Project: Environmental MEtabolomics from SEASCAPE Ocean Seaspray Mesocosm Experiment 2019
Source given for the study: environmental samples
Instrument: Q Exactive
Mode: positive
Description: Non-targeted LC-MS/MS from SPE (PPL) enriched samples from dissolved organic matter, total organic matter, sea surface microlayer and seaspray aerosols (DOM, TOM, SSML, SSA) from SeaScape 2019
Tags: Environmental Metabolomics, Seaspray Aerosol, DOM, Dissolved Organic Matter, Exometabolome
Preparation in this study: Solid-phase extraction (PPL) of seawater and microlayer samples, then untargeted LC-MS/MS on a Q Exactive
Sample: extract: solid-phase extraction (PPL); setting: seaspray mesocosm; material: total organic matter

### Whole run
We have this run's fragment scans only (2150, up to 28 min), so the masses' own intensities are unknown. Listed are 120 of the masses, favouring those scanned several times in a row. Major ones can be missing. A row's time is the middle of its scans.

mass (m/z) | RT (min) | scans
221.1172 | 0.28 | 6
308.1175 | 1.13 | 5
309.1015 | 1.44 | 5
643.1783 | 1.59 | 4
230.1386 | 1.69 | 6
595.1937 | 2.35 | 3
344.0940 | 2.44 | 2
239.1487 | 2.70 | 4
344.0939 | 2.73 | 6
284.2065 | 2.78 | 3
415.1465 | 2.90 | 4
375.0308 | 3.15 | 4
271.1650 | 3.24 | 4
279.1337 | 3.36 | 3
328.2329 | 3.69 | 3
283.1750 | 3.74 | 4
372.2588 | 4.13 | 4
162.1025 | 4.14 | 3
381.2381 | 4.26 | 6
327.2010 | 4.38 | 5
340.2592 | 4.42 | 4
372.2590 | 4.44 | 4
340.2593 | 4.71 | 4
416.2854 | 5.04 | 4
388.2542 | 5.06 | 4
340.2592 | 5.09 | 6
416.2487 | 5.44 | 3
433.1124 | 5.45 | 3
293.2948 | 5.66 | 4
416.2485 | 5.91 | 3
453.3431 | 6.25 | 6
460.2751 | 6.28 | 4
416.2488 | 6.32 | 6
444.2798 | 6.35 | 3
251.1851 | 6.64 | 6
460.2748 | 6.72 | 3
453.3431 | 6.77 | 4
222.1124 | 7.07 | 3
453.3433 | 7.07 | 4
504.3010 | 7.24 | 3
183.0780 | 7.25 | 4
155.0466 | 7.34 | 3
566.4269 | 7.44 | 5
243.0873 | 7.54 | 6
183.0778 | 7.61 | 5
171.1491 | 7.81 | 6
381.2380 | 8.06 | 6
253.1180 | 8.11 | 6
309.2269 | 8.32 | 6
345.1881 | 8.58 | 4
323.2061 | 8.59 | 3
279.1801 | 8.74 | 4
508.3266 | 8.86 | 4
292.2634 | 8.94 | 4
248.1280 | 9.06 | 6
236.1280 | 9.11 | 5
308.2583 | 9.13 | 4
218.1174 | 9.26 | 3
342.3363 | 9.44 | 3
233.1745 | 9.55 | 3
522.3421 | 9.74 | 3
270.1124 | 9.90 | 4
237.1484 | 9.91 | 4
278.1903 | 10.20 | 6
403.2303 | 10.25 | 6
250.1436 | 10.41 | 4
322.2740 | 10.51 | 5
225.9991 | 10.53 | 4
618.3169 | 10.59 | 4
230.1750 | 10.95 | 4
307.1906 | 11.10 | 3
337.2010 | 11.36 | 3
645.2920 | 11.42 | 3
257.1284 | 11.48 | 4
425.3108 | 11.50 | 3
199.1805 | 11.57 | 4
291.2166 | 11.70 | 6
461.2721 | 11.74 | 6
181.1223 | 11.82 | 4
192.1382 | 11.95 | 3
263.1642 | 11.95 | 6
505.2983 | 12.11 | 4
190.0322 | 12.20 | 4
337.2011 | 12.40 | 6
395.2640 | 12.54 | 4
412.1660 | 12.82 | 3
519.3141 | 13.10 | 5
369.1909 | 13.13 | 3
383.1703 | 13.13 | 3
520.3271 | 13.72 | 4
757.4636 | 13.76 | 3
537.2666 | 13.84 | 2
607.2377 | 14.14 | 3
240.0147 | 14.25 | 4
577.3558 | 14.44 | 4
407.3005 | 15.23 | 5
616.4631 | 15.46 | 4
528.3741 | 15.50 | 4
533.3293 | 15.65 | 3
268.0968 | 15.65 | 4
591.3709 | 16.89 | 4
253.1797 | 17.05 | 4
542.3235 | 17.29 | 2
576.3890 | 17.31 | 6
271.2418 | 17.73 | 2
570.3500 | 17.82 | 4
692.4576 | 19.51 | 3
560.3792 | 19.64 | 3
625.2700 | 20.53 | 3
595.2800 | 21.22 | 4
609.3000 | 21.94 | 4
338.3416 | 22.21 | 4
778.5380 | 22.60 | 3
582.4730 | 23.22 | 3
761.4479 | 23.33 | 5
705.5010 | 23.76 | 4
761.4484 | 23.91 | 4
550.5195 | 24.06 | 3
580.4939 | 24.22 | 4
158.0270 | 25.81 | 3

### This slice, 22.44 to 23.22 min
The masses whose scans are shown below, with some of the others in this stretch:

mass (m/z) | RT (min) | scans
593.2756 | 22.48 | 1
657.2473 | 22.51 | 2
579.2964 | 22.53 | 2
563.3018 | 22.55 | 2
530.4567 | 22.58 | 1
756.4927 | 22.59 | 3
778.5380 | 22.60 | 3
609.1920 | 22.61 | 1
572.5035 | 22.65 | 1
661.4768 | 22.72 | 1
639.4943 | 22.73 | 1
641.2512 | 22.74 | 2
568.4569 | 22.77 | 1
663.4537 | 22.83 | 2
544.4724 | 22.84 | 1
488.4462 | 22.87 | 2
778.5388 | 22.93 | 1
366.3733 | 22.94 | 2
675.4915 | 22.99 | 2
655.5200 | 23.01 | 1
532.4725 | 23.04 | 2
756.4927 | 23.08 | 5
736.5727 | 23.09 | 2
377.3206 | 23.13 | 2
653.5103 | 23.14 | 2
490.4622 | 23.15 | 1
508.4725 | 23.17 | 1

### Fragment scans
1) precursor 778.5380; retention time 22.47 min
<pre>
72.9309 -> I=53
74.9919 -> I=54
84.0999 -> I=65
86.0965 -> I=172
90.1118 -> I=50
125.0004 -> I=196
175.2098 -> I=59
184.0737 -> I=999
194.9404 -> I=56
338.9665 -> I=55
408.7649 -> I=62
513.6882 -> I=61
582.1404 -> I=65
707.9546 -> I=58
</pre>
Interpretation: phosphatidylcholine; PC 36:6; C44H76NO8P; [M+H]+.
Peak formulas, by exact mass:
- m/z 184.0737 C5H15NO4P+
- m/z 125.0004 C2H6O4P+
- m/z 86.0965 C5H12N+

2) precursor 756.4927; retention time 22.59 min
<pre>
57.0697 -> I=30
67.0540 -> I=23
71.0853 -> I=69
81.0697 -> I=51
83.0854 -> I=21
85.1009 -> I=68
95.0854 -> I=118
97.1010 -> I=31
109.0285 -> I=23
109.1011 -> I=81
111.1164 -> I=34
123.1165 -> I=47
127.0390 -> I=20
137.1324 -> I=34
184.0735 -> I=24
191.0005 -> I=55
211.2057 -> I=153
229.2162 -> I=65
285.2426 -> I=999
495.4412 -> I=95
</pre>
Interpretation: Probably SQDG 28:0, C37H70O12S, as [M+NH4]+.
Peak formulas, by exact mass:
- m/z 495.4412 C31H59O4+
- m/z 285.2426 C17H33O3+
- m/z 229.2162 C14H29O2+
- m/z 211.2057 C14H27O+
- m/z 191.0005 C6H7O5S+
- m/z 123.1165 C9H15+
- m/z 109.1011 C8H13+
- m/z 95.0854 C7H11+
- m/z 85.1009 C6H13+
- m/z 81.0697 C6H9+
- m/z 71.0853 C5H11+

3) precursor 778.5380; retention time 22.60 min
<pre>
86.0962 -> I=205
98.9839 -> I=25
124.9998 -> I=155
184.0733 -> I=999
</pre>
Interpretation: phosphatidylcholine; PC 36:6; C44H76NO8P; [M+H]+.
Peak formulas, by exact mass:
- m/z 184.0733 C5H15NO4P+
- m/z 124.9998 C2H6O4P+
- m/z 86.0962 C5H12N+

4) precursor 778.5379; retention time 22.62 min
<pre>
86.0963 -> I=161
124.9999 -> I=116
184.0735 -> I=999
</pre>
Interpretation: Lipid: PC 36:6 (C44H76NO8P, [M+H]+).
Peak formulas, by exact mass:
- m/z 184.0735 C5H15NO4P+
- m/z 124.9999 C2H6O4P+
- m/z 86.0963 C5H12N+

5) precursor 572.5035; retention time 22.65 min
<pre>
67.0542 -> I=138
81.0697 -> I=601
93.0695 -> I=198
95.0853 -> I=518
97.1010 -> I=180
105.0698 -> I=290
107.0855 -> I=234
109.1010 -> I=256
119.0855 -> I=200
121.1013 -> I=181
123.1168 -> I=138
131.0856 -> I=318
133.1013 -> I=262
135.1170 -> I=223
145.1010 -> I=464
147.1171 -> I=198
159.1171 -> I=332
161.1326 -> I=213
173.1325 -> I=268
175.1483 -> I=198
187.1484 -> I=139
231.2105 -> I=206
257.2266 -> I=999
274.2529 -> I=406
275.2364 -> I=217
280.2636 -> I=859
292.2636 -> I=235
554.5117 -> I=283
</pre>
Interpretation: Ion formula probably C37H66NO3+.
Peak formulas, by exact mass:
- m/z 292.2636 C19H34NO+
- m/z 280.2636 C18H34NO+
- m/z 275.2364 C19H31O+
- m/z 274.2529 C19H32N+
- m/z 257.2266 C19H29+
- m/z 231.2105 C17H27+
- m/z 187.1484 C14H19+
- m/z 175.1483 C13H19+
- m/z 173.1325 C13H17+
- m/z 161.1326 C12H17+
- m/z 159.1171 C12H15+
- m/z 147.1171 C11H15+
- m/z 145.1010 C11H13+
- m/z 135.1170 C10H15+
- m/z 133.1013 C10H13+
- m/z 131.0856 C10H11+
- m/z 123.1168 C9H15+
- m/z 121.1013 C9H13+
- m/z 119.0855 C9H11+
- m/z 109.1010 C8H13+
- m/z 107.0855 C8H11+
- m/z 105.0698 C8H9+
- m/z 97.1010 C7H13+
- m/z 95.0853 C7H11+
- m/z 93.0695 C7H9+
- m/z 81.0697 C6H9+
- m/z 67.0542 C5H7+

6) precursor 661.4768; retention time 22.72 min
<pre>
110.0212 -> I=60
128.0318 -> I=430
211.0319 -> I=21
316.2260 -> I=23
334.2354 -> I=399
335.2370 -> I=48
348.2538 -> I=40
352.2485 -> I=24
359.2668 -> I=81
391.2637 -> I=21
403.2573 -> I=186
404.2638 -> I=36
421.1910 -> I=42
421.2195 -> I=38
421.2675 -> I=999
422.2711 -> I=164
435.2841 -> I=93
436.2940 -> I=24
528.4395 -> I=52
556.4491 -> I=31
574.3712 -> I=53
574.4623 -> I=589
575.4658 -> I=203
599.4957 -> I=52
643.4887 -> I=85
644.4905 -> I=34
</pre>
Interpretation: [M+Na]+ of C36H66N2O7; a weak lead is CC(C)CCCCCCCC=CCCC(=O)OC(CCCCCCCCCCC(C)C)CC(=O)NCC(=O)NC(CO)C(=O)O or something close to it.
Peak formulas, by exact mass:
- m/z 574.3712 C31H53NNaO7+ loss of C5H13N
- m/z 421.2675 C21H38N2NaO5+
- m/z 403.2573 C21H36N2NaO4+
- m/z 359.2668 C20H36N2NaO2+
- m/z 334.2354 C18H33NNaO3+
- m/z 128.0318 C3H7NNaO3+
- m/z 110.0212 C3H5NNaO2+

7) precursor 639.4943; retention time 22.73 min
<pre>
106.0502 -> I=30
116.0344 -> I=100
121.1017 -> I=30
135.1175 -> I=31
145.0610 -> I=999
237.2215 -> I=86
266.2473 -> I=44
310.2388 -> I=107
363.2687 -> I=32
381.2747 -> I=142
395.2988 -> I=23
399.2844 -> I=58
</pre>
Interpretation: Comes out with scan 6, and the two masses fit one molecule, C36H66N2O7, as [M+Na]+ there and [M+H]+ here. So this ion is probably C36H67N2O7+.
Peak formulas, by exact mass:
- m/z 399.2844 C21H39N2O5+
- m/z 381.2747 C21H37N2O4+
- m/z 266.2473 C17H32NO+
- m/z 237.2215 C16H29O+
- m/z 145.0610 C5H9N2O3+
- m/z 116.0344 C4H6NO3+
Chance of each structure for C36H66N2O7 [M+H]+:
- 0.50 CC(C)CCCCCCCC=CCCC(=O)OC(CCCCCCCCCCC(C)C)CC(=O)NCC(=O)NC(CO)C(=O)O
- 0.14 CCCCCC=CCCCCCCCC(=O)OC(CCCCCCCC)CCCCCCC(=O)NCC(=O)NC(CO)C(=O)O
- 0.36 something else

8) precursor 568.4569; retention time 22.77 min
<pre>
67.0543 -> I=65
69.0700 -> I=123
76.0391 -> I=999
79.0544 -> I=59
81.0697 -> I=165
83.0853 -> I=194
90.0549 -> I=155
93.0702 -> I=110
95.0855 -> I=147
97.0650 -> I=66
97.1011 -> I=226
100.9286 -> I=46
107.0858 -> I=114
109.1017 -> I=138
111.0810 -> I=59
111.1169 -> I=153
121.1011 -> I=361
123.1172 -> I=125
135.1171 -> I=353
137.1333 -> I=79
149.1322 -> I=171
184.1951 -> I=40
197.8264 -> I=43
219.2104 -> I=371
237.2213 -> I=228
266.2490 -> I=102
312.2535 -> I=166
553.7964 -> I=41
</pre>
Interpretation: Ion formula C33H62NO6+; adduct and structure open. Class: Carboxylic acids and derivatives.
Peak formulas, by exact mass:
- m/z 312.2535 C18H34NO3+
- m/z 237.2213 C16H29O+
- m/z 219.2104 C16H27+
- m/z 149.1322 C11H17+
- m/z 137.1333 C10H17+
- m/z 135.1171 C10H15+
- m/z 123.1172 C9H15+
- m/z 121.1011 C9H13+
- m/z 111.1169 C8H15+
- m/z 111.0810 C7H11O+
- m/z 109.1017 C8H13+
- m/z 107.0858 C8H11+
- m/z 97.1011 C7H13+
- m/z 97.0650 C6H9O+
- m/z 95.0855 C7H11+
- m/z 93.0702 C7H9+
- m/z 90.0549 C3H8NO2+
- m/z 83.0853 C6H11+
- m/z 81.0697 C6H9+
- m/z 79.0544 C6H7+
- m/z 76.0391 C2H6NO2+
- m/z 69.0700 C5H9+
- m/z 67.0543 C5H7+

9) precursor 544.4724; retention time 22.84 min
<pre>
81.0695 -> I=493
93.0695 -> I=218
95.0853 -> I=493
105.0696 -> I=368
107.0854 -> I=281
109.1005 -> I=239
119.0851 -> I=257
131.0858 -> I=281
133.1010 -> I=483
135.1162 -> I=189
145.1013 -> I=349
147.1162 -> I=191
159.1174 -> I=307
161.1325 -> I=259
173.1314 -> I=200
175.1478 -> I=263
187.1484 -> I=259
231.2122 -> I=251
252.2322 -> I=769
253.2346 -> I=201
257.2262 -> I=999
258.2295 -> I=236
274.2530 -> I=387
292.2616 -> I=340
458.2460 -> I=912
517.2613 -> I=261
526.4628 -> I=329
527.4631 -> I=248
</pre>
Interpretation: Ion formula C35H62NO3+; adduct and structure open.
Peak formulas, by exact mass:
- m/z 526.4628 C35H60NO2+ loss of H2O
- m/z 274.2530 C19H32N+
- m/z 257.2262 C19H29+
- m/z 252.2322 C16H30NO+
- m/z 187.1484 C14H19+
- m/z 175.1478 C13H19+
- m/z 161.1325 C12H17+
- m/z 159.1174 C12H15+
- m/z 147.1162 C11H15+
- m/z 145.1013 C11H13+
- m/z 135.1162 C10H15+
- m/z 133.1010 C10H13+
- m/z 131.0858 C10H11+
- m/z 119.0851 C9H11+
- m/z 109.1005 C8H13+
- m/z 107.0854 C8H11+
- m/z 105.0696 C8H9+
- m/z 95.0853 C7H11+
- m/z 93.0695 C7H9+
- m/z 81.0695 C6H9+

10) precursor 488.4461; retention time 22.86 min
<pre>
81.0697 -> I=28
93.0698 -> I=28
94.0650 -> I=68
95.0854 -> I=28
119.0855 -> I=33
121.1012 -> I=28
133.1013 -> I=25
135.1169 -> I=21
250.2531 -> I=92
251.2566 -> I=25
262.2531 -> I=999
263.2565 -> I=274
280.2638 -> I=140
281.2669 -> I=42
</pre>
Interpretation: Probably Cer 32:3;O2, C32H59NO3, as [M+H-H2O]+.
Peak formulas, by exact mass:
- m/z 280.2638 C18H34NO+
- m/z 262.2531 C18H32N+
- m/z 250.2531 C17H32N+
- m/z 94.0650 C6H8N+

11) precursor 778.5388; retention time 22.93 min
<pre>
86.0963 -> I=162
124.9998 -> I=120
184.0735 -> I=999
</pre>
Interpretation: Lipid: PC 36:6 (C44H76NO8P, [M+H]+).
Peak formulas, by exact mass:
- m/z 184.0735 C5H15NO4P+
- m/z 124.9998 C2H6O4P+
- m/z 86.0963 C5H12N+

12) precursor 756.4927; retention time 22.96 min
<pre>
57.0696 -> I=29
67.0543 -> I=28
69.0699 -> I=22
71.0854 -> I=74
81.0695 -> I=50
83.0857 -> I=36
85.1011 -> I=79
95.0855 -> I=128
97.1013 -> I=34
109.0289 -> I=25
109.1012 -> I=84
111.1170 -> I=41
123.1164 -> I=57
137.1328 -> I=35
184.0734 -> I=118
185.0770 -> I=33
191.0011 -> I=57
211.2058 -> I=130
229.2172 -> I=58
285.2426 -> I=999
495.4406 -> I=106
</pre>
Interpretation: sulfoquinovosyldiacylglycerol; SQDG 14:0_14:0; C37H70O12S; [M+NH4]+.
Peak formulas, by exact mass:
- m/z 495.4406 C31H59O4+
- m/z 285.2426 C17H33O3+
- m/z 211.2058 C14H27O+
- m/z 191.0011 C6H7O5S+
- m/z 123.1164 C9H15+
- m/z 111.1170 C8H15+
- m/z 109.1012 C8H13+
- m/z 95.0855 C7H11+
- m/z 85.1011 C6H13+
- m/z 81.0695 C6H9+
- m/z 71.0854 C5H11+

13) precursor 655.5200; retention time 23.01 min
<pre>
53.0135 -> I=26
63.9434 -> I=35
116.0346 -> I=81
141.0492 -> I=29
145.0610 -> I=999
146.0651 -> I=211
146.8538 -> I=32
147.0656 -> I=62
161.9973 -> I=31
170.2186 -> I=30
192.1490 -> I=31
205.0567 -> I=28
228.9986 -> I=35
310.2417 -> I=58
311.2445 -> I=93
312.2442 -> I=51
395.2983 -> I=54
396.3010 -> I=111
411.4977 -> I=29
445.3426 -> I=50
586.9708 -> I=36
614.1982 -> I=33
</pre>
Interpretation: Fragments with one fitting formula: 145.0610 C5H9N2O3+, 116.0346 C4H6NO3+. No formula scored well. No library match.

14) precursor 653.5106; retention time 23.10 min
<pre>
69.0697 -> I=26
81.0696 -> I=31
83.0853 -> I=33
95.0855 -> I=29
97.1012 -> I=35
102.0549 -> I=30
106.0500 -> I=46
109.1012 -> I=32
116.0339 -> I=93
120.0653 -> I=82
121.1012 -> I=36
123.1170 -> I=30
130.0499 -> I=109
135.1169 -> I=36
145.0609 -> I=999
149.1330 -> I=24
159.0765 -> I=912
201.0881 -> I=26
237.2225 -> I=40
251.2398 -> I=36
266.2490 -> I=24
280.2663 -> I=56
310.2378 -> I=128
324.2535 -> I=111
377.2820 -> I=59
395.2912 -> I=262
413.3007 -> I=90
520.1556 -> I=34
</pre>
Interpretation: C37H69N2O7+; most likely C37H68N2O7 as [M+H]+. No structure assigned.
Peak formulas, by exact mass:
- m/z 413.3007 C22H41N2O5+
- m/z 395.2912 C22H39N2O4+
- m/z 324.2535 C19H34NO3+
- m/z 310.2378 C18H32NO3+
- m/z 159.0765 C6H11N2O3+
- m/z 145.0609 C5H9N2O3+
- m/z 130.0499 C5H8NO3+
- m/z 120.0653 C4H10NO3+
- m/z 116.0339 C4H6NO3+
- m/z 106.0500 C3H8NO3+
Chance of each structure for C37H68N2O7 [M+H]+:
- 0.46 CC(C)CCCCCCCC=CCCC(=O)OC(CCCCCCCCCCCC(C)C)CC(=O)NCC(=O)NC(CO)C(=O)O
- 0.09 CCCCCC=CCCCCCCCC(=O)OC(CCCCCCCC)CCCCCCCC(=O)NCC(=O)NC(CO)C(=O)O
- 0.45 something else

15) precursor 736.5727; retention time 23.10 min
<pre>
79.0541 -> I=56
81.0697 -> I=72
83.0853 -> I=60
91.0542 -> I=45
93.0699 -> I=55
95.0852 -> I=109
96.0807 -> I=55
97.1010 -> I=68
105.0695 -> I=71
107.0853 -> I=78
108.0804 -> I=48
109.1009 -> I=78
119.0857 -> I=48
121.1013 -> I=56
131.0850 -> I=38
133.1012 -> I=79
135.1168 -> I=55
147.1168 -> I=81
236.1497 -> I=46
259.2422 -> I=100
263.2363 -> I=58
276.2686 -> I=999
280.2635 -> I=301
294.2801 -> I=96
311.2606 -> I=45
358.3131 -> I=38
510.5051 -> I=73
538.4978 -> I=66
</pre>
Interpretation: C43H78NO8+; most likely C43H77NO8 as [M+H]+. No structure assigned.
Peak formulas, by exact mass:
- m/z 538.4978 C37H64NO+
- m/z 280.2635 C18H34NO+
- m/z 276.2686 C19H34N+
- m/z 263.2363 C18H31O+
- m/z 259.2422 C19H31+
- m/z 236.1497 C10H22NO5+
- m/z 147.1168 C11H15+
- m/z 135.1168 C10H15+
- m/z 133.1012 C10H13+
- m/z 121.1013 C9H13+
- m/z 119.0857 C9H11+
- m/z 109.1009 C8H13+
- m/z 108.0804 C7H10N+
- m/z 107.0853 C8H11+
- m/z 105.0695 C8H9+
- m/z 97.1010 C7H13+
- m/z 96.0807 C6H10N+
- m/z 95.0852 C7H11+
- m/z 93.0699 C7H9+
- m/z 91.0542 C7H7+
- m/z 83.0853 C6H11+
- m/z 81.0697 C6H9+
- m/z 79.0541 C6H7+

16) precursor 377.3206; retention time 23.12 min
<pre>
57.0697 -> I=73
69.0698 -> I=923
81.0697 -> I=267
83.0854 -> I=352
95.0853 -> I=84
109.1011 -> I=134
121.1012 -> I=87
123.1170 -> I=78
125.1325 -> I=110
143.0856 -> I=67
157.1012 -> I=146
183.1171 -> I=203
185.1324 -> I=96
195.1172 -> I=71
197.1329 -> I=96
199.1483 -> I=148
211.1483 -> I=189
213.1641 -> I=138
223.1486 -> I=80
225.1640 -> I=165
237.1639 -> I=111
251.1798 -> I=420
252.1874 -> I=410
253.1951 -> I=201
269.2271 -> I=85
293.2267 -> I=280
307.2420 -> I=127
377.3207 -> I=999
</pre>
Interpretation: Ion formula C28H41+; adduct and structure open. Class: Steroids and steroid derivatives.
Peak formulas, by exact mass:
- m/z 377.3207 C28H41+ precursor
- m/z 307.2420 C23H31+ loss of C5H10
- m/z 293.2267 C22H29+ loss of C6H12
- m/z 269.2271 C20H29+
- m/z 253.1951 C19H25+
- m/z 252.1874 C19H24+•
- m/z 251.1798 C19H23+
- m/z 237.1639 C18H21+
- m/z 225.1640 C17H21+
- m/z 223.1486 C17H19+
- m/z 213.1641 C16H21+
- m/z 211.1483 C16H19+
- m/z 199.1483 C15H19+
- m/z 197.1329 C15H17+
- m/z 195.1172 C15H15+
- m/z 185.1324 C14H17+
- m/z 183.1171 C14H15+
- m/z 157.1012 C12H13+
- m/z 143.0856 C11H11+
- m/z 125.1325 C9H17+
- m/z 123.1170 C9H15+
- m/z 121.1012 C9H13+
- m/z 109.1011 C8H13+
- m/z 95.0853 C7H11+
- m/z 83.0854 C6H11+
- m/z 81.0697 C6H9+
- m/z 69.0698 C5H9+
- m/z 57.0697 C4H9+

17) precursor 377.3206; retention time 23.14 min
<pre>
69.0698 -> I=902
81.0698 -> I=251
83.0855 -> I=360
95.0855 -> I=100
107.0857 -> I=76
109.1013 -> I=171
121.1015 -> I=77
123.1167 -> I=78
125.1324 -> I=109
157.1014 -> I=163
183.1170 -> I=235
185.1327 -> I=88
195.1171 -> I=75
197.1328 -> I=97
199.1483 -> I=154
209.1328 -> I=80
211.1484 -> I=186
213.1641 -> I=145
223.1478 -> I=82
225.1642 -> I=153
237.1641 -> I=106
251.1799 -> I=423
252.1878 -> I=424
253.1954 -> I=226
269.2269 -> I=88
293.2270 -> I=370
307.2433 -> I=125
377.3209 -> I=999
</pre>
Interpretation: Ion formula C28H41+; adduct and structure open.
Peak formulas, by exact mass:
- m/z 377.3209 C28H41+ precursor
- m/z 293.2270 C22H29+ loss of C6H12
- m/z 269.2269 C20H29+
- m/z 253.1954 C19H25+
- m/z 252.1878 C19H24+•
- m/z 251.1799 C19H23+
- m/z 237.1641 C18H21+
- m/z 225.1642 C17H21+
- m/z 223.1478 C17H19+
- m/z 213.1641 C16H21+
- m/z 211.1484 C16H19+
- m/z 209.1328 C16H17+
- m/z 199.1483 C15H19+
- m/z 197.1328 C15H17+
- m/z 195.1171 C15H15+
- m/z 185.1327 C14H17+
- m/z 183.1170 C14H15+
- m/z 157.1014 C12H13+
- m/z 125.1324 C9H17+
- m/z 123.1167 C9H15+
- m/z 121.1015 C9H13+
- m/z 109.1013 C8H13+
- m/z 107.0857 C8H11+
- m/z 95.0855 C7H11+
- m/z 83.0855 C6H11+
- m/z 81.0698 C6H9+
- m/z 69.0698 C5H9+

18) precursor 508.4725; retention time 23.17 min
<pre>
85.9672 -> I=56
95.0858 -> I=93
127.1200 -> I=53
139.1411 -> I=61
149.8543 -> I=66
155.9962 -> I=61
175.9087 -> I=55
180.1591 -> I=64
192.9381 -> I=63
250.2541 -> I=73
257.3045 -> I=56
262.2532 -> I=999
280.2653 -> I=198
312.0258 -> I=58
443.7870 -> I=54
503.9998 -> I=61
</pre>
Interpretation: C32H62NO3+; most likely C32H61NO3 as [M+H]+. No structure assigned.
Peak formulas, by exact mass:
- m/z 262.2532 C18H32N+
- m/z 95.0858 C7H11+

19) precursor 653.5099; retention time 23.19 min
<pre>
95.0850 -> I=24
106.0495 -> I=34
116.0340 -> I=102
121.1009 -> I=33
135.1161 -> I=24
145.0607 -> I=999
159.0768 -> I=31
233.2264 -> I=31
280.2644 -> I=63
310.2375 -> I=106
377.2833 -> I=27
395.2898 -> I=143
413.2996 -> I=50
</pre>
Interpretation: C37H69N2O7+; most likely C37H68N2O7 as [M+H]+. No structure assigned.
Peak formulas, by exact mass:
- m/z 413.2996 C22H41N2O5+
- m/z 395.2898 C22H39N2O4+
- m/z 310.2375 C18H32NO3+
- m/z 145.0607 C5H9N2O3+
- m/z 116.0340 C4H6NO3+
Chance of each structure for C37H68N2O7 [M+H]+:
- 0.46 CC(C)CCCCCCCC=CCCC(=O)OC(CCCCCCCCCCCC(C)C)CC(=O)NCC(=O)NC(CO)C(=O)O
- 0.09 CCCCCC=CCCCCCCCC(=O)OC(CCCCCCCC)CCCCCCCC(=O)NCC(=O)NC(CO)C(=O)O
- 0.45 something else

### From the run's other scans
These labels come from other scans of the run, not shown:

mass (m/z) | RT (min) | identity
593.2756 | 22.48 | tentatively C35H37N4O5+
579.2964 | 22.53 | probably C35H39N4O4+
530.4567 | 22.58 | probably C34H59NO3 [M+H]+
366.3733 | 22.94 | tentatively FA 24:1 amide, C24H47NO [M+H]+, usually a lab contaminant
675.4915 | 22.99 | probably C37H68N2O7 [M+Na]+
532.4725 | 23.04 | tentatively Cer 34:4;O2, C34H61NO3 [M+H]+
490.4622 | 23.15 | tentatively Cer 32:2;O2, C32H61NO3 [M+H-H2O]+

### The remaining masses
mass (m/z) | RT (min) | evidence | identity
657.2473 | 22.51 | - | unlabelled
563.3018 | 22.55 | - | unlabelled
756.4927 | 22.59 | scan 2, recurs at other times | likely SQDG 28:0, C37H70O12S [M+NH4]+ (perhaps background, or a peak's tail)
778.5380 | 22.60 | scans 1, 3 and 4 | PC 36:6, C44H76NO8P [M+H]+
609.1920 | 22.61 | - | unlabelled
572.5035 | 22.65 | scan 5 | tentatively C37H66NO3+
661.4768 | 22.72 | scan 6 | tentatively CC(C)CCCCCCCC=CCCC(=O)OC(CCCCCCCCCCC(C)C)CC(=O)NCC(=O)NC(CO)C(=O)O or an isomer, C36H66N2O7 [M+Na]+
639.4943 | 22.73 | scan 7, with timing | probably [M+H]+ of the molecule that gives 661.4768 (C36H66N2O7)
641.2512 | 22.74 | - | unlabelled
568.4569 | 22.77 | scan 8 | C33H62NO6+
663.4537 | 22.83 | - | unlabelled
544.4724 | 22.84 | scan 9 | C35H62NO3+
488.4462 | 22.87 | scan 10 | likely Cer 32:3;O2, C32H59NO3 [M+H-H2O]+
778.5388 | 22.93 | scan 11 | PC 36:6, C44H76NO8P [M+H]+
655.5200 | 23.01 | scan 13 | unlabelled
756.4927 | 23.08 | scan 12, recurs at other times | SQDG 14:0_14:0, C37H70O12S [M+NH4]+ (perhaps background, or a peak's tail)
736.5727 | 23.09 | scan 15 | probably C43H77NO8 [M+H]+
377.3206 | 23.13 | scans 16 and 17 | C28H41+
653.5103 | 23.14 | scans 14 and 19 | probably C37H68N2O7 [M+H]+
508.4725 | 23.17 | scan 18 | probably C32H61NO3 [M+H]+

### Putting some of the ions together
- At 22.72 min, 2 masses probably come from one molecule, tentatively CC(C)CCCCCCCC=CCCC(=O)OC(CCCCCCCCCCC(C)C)CC(=O)NCC(=O)NC(CO)C(=O)O or an isomer (C36H66N2O7): 661.4768 [M+Na]+ and 639.4943 [M+H]+.